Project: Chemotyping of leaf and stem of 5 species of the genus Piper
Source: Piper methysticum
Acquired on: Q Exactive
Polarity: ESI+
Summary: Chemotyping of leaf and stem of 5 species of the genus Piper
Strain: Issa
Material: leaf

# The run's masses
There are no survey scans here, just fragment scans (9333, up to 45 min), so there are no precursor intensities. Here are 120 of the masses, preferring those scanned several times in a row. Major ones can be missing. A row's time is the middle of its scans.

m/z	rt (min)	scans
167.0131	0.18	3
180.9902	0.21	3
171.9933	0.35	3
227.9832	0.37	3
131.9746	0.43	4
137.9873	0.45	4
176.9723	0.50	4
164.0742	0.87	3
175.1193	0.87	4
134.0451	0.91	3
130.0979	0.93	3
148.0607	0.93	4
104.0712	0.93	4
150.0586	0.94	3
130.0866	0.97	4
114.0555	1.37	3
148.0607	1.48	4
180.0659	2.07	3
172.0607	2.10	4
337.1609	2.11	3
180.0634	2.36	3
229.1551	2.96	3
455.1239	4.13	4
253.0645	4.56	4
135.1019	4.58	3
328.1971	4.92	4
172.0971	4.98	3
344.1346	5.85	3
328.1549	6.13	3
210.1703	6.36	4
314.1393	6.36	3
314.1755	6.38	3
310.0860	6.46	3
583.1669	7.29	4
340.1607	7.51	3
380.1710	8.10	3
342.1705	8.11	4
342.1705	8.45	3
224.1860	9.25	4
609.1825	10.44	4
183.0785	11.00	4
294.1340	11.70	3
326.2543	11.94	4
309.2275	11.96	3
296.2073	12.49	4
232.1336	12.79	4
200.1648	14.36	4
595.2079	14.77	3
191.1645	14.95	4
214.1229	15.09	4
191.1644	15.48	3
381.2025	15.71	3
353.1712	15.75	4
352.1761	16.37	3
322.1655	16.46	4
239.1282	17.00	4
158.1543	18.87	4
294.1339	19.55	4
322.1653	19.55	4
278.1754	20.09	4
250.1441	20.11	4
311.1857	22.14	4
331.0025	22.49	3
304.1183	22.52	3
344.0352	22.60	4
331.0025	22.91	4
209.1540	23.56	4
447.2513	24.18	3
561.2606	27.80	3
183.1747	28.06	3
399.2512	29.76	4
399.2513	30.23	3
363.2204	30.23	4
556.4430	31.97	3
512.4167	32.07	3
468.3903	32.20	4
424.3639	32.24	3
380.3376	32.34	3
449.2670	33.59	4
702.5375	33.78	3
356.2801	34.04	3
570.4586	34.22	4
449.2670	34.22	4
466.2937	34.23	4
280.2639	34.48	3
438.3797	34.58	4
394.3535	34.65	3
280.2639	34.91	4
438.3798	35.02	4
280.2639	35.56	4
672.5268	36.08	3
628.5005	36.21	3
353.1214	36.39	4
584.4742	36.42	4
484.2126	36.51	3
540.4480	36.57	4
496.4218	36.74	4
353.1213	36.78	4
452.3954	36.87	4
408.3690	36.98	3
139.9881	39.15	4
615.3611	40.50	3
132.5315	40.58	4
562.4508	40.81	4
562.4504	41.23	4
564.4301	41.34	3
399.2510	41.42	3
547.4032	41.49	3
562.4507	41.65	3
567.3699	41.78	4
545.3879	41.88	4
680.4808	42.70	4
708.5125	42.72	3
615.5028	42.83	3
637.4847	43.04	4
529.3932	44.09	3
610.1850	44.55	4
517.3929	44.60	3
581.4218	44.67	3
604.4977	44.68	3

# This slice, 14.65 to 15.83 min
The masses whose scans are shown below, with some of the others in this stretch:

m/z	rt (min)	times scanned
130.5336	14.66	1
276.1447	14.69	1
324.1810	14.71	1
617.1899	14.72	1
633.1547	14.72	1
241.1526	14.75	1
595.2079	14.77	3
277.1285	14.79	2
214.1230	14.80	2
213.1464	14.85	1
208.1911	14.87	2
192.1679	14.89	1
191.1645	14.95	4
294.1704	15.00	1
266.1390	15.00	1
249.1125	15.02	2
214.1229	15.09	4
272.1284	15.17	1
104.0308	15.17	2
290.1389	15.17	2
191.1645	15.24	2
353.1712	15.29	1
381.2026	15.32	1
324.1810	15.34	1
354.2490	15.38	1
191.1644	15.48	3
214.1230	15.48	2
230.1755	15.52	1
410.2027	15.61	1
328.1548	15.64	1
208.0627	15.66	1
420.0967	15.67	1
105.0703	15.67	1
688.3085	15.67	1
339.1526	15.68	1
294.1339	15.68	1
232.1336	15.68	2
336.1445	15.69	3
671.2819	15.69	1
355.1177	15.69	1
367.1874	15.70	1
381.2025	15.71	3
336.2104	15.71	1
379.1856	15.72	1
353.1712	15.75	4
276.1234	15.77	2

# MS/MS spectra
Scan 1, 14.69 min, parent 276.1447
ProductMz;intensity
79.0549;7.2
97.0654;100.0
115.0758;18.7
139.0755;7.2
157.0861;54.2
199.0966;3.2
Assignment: Ion C12H22NO6+, likely [M+NH4]+ of C12H18O6; structure open. Estimated probability 0.97. Class: Carboxylic acids and derivatives.
Peak formulas, by exact mass: 79.0549: C6H7+; 97.0654: C6H9O+; 115.0758: C6H11O2+; 139.0755: C8H11O2+; 157.0861: C8H13O3+

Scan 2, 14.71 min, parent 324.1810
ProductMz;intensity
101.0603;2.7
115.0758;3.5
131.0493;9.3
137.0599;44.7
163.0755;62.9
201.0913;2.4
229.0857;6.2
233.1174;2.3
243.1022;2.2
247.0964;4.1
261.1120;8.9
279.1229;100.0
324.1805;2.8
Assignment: Best ion formula, uncertain: C17H26NO5+. Estimated probability 0.83.
Peak formulas, by exact mass: 131.0493: C9H7O+; 137.0599: C8H9O2+; 163.0755: C10H11O2+; 229.0857: C14H13O3+; 247.0964: C14H15O4+; 261.1120: C15H17O4+; 279.1229: C15H19O5+; 324.1805: C17H26NO5+ precursor

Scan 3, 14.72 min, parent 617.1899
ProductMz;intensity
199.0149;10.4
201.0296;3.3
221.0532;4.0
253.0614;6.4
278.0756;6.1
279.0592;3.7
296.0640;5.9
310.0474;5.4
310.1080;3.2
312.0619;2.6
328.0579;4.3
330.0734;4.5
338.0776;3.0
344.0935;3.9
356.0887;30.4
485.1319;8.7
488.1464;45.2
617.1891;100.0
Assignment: Ion C26H34N4NaO10S+, likely [M+Na]+ of C26H34N4O10S; structure open. Estimated probability 0.72. Class: Carboxylic acids and derivatives. Another ion of the same compound would help confirm this.
Peak formulas, by exact mass: 221.0532: C8H10N2NaO4+; 296.0640: C13H11N3NaO4+; 312.0619: C15H10N3O5+; 344.0935: C16H19NNaO4S+; 488.1464: C21H27N3NaO7S+; 617.1891: C26H34N4NaO10S+ precursor

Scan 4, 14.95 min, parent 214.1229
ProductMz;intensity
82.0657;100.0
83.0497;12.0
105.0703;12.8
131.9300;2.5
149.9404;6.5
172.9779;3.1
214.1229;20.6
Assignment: The ion is C14H16NO+. Estimated probability 1.00.
Peak formulas, by exact mass: 82.0657: C5H8N+; 83.0497: C5H7O+; 105.0703: C8H9+; 214.1229: C14H16NO+ precursor
Chance of each structure for C14H17NO2 [M+H-H2O]+: O=C(CCc1ccccc1)N1C=CC(O)CC1, p=0.17; other, p=0.83

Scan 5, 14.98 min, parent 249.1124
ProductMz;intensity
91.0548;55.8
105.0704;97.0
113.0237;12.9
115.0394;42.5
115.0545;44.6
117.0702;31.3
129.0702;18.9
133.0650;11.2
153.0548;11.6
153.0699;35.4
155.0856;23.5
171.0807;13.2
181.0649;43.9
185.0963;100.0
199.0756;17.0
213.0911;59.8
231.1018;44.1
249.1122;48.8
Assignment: 3-hydroxy-4-methoxy-2-(2-phenylethyl)-2,3-dihydropyran-6-one, C14H16O4, [M+H]+, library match (level 2). SMILES COC1=CC(=O)OC(CCc2ccccc2)C1O. (Kavalactones).
Peak formulas, by exact mass: 91.0548: C7H7+ benzyl/tropylium; 105.0704: C8H9+ (*CCc1ccccc1); 113.0237: C5H5O3+; 115.0394: C5H7O3+; 115.0545: C9H7+; 117.0702: C9H9+; 129.0702: C10H9+; 133.0650: C9H9O+; 153.0548: C8H9O3+; 153.0699: C12H9+; 155.0856: C12H11+; 171.0807: C12H11O+; 181.0649: C13H9O+; 185.0963: C13H13O+; 199.0756: C13H11O2+; 213.0911: C14H13O2+; 231.1018: C14H15O3+; 249.1122: C14H17O4+ precursor

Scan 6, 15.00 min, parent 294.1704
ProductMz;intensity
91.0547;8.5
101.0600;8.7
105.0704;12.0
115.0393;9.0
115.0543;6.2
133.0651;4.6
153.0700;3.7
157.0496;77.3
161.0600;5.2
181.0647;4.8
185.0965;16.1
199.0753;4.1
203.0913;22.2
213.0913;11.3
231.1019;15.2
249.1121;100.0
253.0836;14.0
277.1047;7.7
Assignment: Best ion formula, uncertain: C16H24NO4+. Estimated probability 0.70.
Peak formulas, by exact mass: 91.0547: C7H7+; 101.0600: C5H9O2+; 105.0704: C8H9+; 115.0393: C5H7O3+; 115.0543: C9H7+; 133.0651: C9H9O+; 157.0496: C7H9O4+; 161.0600: C10H9O2+; 181.0647: C13H9O+; 185.0965: C13H13O+; 199.0753: C13H11O2+; 213.0913: C14H13O2+; 231.1019: C14H15O3+; 249.1121: C14H17O4+

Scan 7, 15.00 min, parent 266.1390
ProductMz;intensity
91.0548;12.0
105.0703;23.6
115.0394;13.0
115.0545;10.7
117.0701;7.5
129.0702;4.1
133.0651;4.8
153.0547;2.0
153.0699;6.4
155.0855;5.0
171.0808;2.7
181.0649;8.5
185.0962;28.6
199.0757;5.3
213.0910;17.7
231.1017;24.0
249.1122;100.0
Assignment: Elutes with scan 5, and the two masses fit one molecule, C14H16O4, as [M+H]+ there and [M+NH4]+ here. Going by this scan only: Tentatively COC1=CC(=O)OC(CCc2ccccc2)C1O or a related isomer (C14H16O4, [M+NH4]+). Estimated probability 0.53. Class: Kavalactones.
Peak formulas, by exact mass: 91.0548: C7H7+; 105.0703: C8H9+; 115.0394: C5H7O3+; 115.0545: C9H7+; 117.0701: C9H9+; 129.0702: C10H9+; 133.0651: C9H9O+; 153.0699: C12H9+; 155.0855: C12H11+; 181.0649: C13H9O+; 185.0962: C13H13O+; 199.0757: C13H11O2+; 213.0910: C14H13O2+; 231.1017: C14H15O3+; 249.1122: C14H17O4+
Chance of each structure for C14H16O4 [M+NH4]+: COC1=CC(=O)OC(CCc2ccccc2)C1O, p=0.35; methyl 5-oxo-2-(2-phenylethyl)oxolane-3-carboxylate, COC(=O)C1CC(=O)OC1CCc1ccccc1, p=0.05; 2-(1-hydroxy-3-phenylpropyl)-3-methoxy-2H-furan-5-one, COC1=CC(=O)OC1C(O)CCc1ccccc1, p=0.05; 4-methoxy-6-(2-phenylethyl)oxane-2,3-dione, COC1CC(CCc2ccccc2)OC(=O)C1=O, p=0.04; other, p=0.51

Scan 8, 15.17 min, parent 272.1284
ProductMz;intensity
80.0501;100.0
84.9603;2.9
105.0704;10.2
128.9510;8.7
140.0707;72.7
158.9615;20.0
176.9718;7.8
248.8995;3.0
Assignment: Best ion formula, uncertain: C16H18NO3+. Estimated probability 0.81.
Peak formulas, by exact mass: 80.0501: C5H6N+; 105.0704: C8H9+; 140.0707: C7H10NO2+

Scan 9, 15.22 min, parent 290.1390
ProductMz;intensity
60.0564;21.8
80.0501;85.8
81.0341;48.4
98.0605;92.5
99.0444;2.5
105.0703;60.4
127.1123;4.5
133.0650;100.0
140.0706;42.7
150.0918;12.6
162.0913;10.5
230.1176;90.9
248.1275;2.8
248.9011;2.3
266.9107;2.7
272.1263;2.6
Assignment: The ion is C16H20NO4+. Estimated probability 1.00.
Peak formulas, by exact mass: 80.0501: C5H6N+; 81.0341: C5H5O+; 98.0605: C5H8NO+; 105.0703: C8H9+; 127.1123: C8H15O+; 133.0650: C9H9O+; 140.0706: C7H10NO2+; 150.0918: C9H12NO+; 162.0913: C10H12NO+; 230.1176: C14H16NO2+

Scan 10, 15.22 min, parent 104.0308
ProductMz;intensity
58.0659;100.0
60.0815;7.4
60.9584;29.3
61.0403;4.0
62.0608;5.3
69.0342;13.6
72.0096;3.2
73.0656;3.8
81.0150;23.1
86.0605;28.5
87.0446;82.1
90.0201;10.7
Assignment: No confident formula. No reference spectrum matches.

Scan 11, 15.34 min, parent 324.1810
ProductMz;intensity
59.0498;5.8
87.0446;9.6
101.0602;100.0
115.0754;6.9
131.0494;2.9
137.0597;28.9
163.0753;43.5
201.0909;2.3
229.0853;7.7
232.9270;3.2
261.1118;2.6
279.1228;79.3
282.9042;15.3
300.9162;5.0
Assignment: Best ion formula, uncertain: C17H26NO5+. Estimated probability 0.83.
Peak formulas, by exact mass: 59.0498: C3H7O+; 87.0446: C4H7O2+; 101.0602: C5H9O2+; 115.0754: C6H11O2+; 137.0597: C8H9O2+; 163.0753: C10H11O2+; 229.0853: C14H13O3+; 279.1228: C15H19O5+

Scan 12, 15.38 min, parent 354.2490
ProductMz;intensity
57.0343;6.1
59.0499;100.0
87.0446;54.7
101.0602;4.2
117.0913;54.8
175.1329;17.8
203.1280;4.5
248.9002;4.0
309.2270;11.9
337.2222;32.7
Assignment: Ion C16H36NO7+, likely [M+NH4]+ of C16H32O7; structure open. Estimated probability 0.99.
Peak formulas, by exact mass: 57.0343: C3H5O+; 59.0499: C3H7O+; 87.0446: C4H7O2+; 101.0602: C5H9O2+; 117.0913: C6H13O2+; 175.1329: C9H19O3+; 309.2270: C15H33O6+; 337.2222: C16H33O7+
Chance of each structure for C16H32O7 [M+NH4]+: CC(O)COC(C)COC(C)COC(C)COC(C)COC=O (in silico), p=0.11; CC(COC(C)COC(C)COC(C)COC(C)CO)OC=O (in silico), p=0.05; other, p=0.84

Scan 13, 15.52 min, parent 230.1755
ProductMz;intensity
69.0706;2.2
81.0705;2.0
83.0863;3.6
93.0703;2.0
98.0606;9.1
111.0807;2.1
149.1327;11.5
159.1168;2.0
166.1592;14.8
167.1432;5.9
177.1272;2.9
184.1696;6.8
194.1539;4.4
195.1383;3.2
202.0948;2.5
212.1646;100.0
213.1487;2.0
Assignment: Ion C12H24NO3+, likely [M+H]+ of C12H23NO3; structure open. Estimated probability 0.98. Class: Fatty Acyls.
Peak formulas, by exact mass: 98.0606: C5H8NO+; 149.1327: C11H17+; 166.1592: C11H20N+; 167.1432: C11H19O+; 184.1696: C11H22NO+; 194.1539: C12H20NO+; 212.1646: C12H22NO2+
Chance of each structure for C12H23NO3 [M+H]+: 12-amino-12-oxododecanoic acid, NC(=O)CCCCCCCCCCC(=O)O (in silico), p=0.21; other, p=0.79

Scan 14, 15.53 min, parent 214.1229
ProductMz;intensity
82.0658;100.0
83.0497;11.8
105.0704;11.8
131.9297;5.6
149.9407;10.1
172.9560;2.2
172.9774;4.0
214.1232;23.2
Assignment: The ion is C14H16NO+. Estimated probability 1.00.
Peak formulas, by exact mass: 82.0658: C5H8N+; 83.0497: C5H7O+; 105.0704: C8H9+; 214.1232: C14H16NO+ precursor
Chance of each structure for C14H17NO2 [M+H-H2O]+: O=C(CCc1ccccc1)N1C=CC(O)CC1, p=0.17; other, p=0.83

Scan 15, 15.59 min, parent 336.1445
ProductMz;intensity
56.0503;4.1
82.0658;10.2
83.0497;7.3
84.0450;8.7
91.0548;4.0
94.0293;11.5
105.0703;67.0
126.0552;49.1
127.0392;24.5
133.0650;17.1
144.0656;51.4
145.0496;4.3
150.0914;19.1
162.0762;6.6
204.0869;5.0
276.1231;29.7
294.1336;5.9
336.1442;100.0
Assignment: The ion is C17H22NO6+. Estimated probability 0.98.
Peak formulas, by exact mass: 56.0503: C3H6N+; 82.0658: C5H8N+; 83.0497: C5H7O+; 84.0450: C4H6NO+; 91.0548: C7H7+; 94.0293: C5H4NO+; 105.0703: C8H9+; 126.0552: C6H8NO2+; 127.0392: C6H7O3+; 133.0650: C9H9O+; 144.0656: C6H10NO3+; 145.0496: C6H9O4+; 150.0914: C9H12NO+; 162.0762: C6H12NO4+; 204.0869: C8H14NO5+; 276.1231: C15H18NO4+; 294.1336: C15H20NO5+; 336.1442: C17H22NO6+ precursor

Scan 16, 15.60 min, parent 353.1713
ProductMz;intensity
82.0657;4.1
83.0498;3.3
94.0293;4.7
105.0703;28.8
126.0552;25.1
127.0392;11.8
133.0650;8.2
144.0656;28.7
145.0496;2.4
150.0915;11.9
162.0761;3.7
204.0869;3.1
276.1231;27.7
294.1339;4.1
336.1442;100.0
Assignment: The ion is C17H25N2O6+. Estimated probability 0.98.
Peak formulas, by exact mass: 82.0657: C5H8N+; 94.0293: C5H4NO+; 105.0703: C8H9+; 126.0552: C6H8NO2+; 127.0392: C6H7O3+; 133.0650: C9H9O+; 144.0656: C6H10NO3+; 150.0915: C9H12NO+; 276.1231: C15H18NO4+; 294.1339: C15H20NO5+; 336.1442: C17H22NO6+

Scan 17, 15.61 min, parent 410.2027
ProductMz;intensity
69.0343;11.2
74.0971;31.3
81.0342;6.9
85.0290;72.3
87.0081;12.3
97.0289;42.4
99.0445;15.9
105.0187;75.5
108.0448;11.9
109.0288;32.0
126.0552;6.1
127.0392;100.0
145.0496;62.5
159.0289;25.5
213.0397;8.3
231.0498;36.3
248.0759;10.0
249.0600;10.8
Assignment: The ion is C17H32NO10+. Estimated probability 0.95.
Peak formulas, by exact mass: 69.0343: C4H5O+; 81.0342: C5H5O+; 85.0290: C4H5O2+; 87.0081: C3H3O3+; 97.0289: C5H5O2+; 99.0445: C5H7O2+; 105.0187: C3H5O4+; 109.0288: C6H5O2+; 127.0392: C6H7O3+; 145.0496: C6H9O4+; 159.0289: C6H7O5+; 213.0397: C9H9O6+; 248.0759: C9H14NO7+; 249.0600: C9H13O8+

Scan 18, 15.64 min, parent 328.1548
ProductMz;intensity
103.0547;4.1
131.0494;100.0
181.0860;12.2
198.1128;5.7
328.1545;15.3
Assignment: The ion is C19H22NO4+. Estimated probability 1.00. Class: Cinnamic acids and derivatives.
Peak formulas, by exact mass: 103.0547: C8H7+; 131.0494: C9H7O+; 181.0860: C10H13O3+; 198.1128: C10H16NO3+; 328.1545: C19H22NO4+ precursor

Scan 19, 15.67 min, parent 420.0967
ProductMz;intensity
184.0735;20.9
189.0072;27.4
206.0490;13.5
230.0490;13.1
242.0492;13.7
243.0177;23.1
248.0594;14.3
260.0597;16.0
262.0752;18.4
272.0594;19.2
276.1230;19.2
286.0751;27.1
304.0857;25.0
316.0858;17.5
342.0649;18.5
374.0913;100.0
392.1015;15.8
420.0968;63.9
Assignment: Neutral losses: CO to 392.1015, CH2O2 to 374.0913. No confident formula. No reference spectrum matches.

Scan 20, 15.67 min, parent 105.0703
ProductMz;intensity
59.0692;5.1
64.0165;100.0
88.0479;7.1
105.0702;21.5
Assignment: Best ion formula, uncertain: C8H9+. Possibly formed in the source. Much of the strong signal is not assigned to this ion.

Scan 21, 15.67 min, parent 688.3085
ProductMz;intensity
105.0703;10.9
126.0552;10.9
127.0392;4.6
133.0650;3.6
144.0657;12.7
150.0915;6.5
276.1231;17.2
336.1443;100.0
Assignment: Small ions: 150.0915 C9H12NO+, 144.0657 C6H10NO3+, 126.0552 C6H8NO2+, 105.0703 C8H9+. Tentative formulas, best first: C34H46N3O12+ 0.15. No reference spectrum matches.

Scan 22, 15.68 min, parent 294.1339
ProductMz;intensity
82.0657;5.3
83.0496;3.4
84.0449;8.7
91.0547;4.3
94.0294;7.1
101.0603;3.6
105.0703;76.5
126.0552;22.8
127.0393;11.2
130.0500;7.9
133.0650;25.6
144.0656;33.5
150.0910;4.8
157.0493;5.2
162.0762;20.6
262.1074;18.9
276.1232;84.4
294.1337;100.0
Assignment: The ion is C15H20NO5+. Estimated probability 1.00.
Peak formulas, by exact mass: 82.0657: C5H8N+; 84.0449: C4H6NO+; 91.0547: C7H7+; 94.0294: C5H4NO+; 101.0603: C5H9O2+; 105.0703: C8H9+; 126.0552: C6H8NO2+; 127.0393: C6H7O3+; 130.0500: C5H8NO3+; 133.0650: C9H9O+; 144.0656: C6H10NO3+; 150.0910: C9H12NO+; 157.0493: C7H9O4+; 162.0762: C6H12NO4+; 262.1074: C14H16NO4+; 276.1232: C15H18NO4+; 294.1337: C15H20NO5+ precursor

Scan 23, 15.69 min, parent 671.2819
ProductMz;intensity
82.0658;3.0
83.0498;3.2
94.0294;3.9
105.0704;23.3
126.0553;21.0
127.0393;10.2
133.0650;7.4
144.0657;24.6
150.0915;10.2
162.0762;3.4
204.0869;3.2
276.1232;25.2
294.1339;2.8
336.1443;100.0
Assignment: The ion at 336.1443 would be the monomer if this is a proton-bound dimer. Small ions: 150.0915 C9H12NO+, 144.0657 C6H10NO3+, 127.0393 C6H7O3+, 126.0553 C6H8NO2+, 105.0704 C8H9+. Tentative formulas, best first: C34H43N2O12+ 0.25. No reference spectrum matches.

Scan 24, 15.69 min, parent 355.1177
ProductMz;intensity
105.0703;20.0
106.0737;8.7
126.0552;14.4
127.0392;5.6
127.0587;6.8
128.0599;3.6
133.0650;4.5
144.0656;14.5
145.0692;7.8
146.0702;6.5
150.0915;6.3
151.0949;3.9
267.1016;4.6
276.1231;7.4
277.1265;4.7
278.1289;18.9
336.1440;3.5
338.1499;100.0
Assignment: Small ions: 150.0915 C9H12NO+, 144.0656 C6H10NO3+, 127.0392 C6H7O3+, 126.0552 C6H8NO2+, 105.0703 C8H9+. No confident formula. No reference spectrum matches.

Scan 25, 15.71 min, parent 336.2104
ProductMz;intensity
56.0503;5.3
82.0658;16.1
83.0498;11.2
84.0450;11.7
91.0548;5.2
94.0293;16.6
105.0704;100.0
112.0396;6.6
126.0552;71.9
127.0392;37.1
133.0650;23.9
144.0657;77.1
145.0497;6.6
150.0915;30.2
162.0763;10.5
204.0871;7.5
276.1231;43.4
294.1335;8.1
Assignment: Small ions: 150.0915 C9H12NO+, 127.0392 C6H7O3+, 126.0552 C6H8NO2+, 112.0396 C5H6NO2+, 105.0704 C8H9+, 94.0293 C5H4NO+, 91.0548 C7H7+. No confident formula. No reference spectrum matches.

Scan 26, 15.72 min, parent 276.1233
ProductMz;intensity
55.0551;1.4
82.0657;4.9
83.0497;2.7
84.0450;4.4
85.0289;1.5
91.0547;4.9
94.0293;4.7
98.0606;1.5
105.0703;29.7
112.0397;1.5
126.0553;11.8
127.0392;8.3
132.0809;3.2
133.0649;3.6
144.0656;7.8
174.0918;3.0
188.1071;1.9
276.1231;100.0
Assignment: The ion is C15H18NO4+. Estimated probability 0.99.
Peak formulas, by exact mass: 55.0551: C4H7+; 82.0657: C5H8N+; 83.0497: C5H7O+; 84.0450: C4H6NO+; 85.0289: C4H5O2+; 91.0547: C7H7+; 94.0293: C5H4NO+; 98.0606: C5H8NO+; 105.0703: C8H9+; 112.0397: C5H6NO2+; 126.0553: C6H8NO2+; 127.0392: C6H7O3+; 132.0809: C9H10N+; 133.0649: C9H9O+; 144.0656: C6H10NO3+; 174.0918: C11H12NO+; 188.1071: C12H14NO+; 276.1231: C15H18NO4+ precursor

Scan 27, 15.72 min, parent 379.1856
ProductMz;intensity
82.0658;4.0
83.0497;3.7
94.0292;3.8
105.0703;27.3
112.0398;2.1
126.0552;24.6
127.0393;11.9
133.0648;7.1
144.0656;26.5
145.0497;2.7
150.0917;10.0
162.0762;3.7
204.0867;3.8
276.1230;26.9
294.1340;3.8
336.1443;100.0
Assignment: Small ions: 150.0917 C9H12NO+, 144.0656 C6H10NO3+, 127.0393 C6H7O3+, 126.0552 C6H8NO2+, 105.0703 C8H9+. No confident formula. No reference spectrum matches.

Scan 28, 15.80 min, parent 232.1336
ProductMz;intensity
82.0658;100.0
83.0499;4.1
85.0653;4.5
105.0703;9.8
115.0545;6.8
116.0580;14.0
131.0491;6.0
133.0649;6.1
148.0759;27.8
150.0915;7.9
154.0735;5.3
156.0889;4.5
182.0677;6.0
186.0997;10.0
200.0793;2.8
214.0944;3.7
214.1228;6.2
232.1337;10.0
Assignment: Ion C14H18NO2+, likely [M+H]+ of C14H17NO2; structure open. Estimated probability 0.87.
Peak formulas, by exact mass: 82.0658: C5H8N+; 83.0499: C5H7O+; 85.0653: C5H9O+; 105.0703: C8H9+; 115.0545: C9H7+; 131.0491: C9H7O+; 133.0649: C9H9O+; 148.0759: C9H10NO+; 150.0915: C9H12NO+; 214.1228: C14H16NO+; 232.1337: C14H18NO2+ precursor

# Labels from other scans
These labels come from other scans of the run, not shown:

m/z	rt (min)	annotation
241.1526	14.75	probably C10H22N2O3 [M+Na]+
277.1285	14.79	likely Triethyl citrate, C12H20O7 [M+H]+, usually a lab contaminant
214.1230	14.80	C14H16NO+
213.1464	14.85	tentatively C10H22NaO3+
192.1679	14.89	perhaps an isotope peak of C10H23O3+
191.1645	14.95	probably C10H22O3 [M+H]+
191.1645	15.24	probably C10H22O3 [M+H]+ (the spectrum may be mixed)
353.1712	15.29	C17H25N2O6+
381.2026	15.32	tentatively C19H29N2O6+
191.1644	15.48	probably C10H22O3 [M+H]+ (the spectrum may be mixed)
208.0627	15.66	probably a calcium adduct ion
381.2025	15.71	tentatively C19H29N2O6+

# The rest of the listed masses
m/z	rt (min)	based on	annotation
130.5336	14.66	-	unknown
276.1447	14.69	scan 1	probably C12H18O6 [M+NH4]+
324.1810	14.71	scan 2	tentatively C17H26NO5+
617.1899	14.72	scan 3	probably C26H34N4O10S [M+Na]+
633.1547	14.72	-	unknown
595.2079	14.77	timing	probably [M+H]+ of the molecule that gives 617.1899 (C26H34N4O10S)
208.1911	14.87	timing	probably [M+NH4]+ of the molecule that gives 191.1645 (C10H22O3)
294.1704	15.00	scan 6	tentatively C16H24NO4+
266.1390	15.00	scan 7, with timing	tentatively COC1=CC(=O)OC(CCc2ccccc2)C1O or an isomer, C14H16O4 [M+NH4]+, though it may just be [M+NH4]+ of the molecule that gives 249.1125 (C14H16O4)
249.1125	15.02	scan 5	putatively 3-hydroxy-4-methoxy-2-(2-phenylethyl)-2,3-dihydropyran-6-one, C14H16O4 [M+H]+
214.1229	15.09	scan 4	C14H16NO+
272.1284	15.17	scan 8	tentatively C16H18NO3+
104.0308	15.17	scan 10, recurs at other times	unknown (perhaps background, or a peak's tail)
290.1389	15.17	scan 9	C16H20NO4+
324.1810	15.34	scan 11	tentatively C17H26NO5+
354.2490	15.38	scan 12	probably C16H32O7 [M+NH4]+
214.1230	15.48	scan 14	C14H16NO+
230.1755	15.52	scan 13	probably C12H23NO3 [M+H]+
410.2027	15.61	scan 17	C17H32NO10+
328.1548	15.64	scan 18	C19H22NO4+
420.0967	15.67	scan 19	unknown
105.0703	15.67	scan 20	tentatively C8H9+ (the spectrum may be mixed)
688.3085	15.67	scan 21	unknown
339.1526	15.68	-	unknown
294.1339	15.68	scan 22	C15H20NO5+
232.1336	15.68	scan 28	probably C14H17NO2 [M+H]+
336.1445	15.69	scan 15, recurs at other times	C17H22NO6+ (perhaps background, or a peak's tail)
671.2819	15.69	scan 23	unknown
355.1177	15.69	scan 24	unknown
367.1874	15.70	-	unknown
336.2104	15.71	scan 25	unknown
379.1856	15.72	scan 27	unknown
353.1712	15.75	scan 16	C17H25N2O6+
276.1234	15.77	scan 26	C15H18NO4+

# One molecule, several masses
- At 14.72 min, 2 masses probably come from one molecule, C26H34N4O10S: 617.1899 [M+Na]+ and 595.2079 [M+H]+.
- At 14.95 min, 2 masses probably come from one molecule, C10H22O3: 191.1645 [M+H]+ and 208.1911 [M+NH4]+.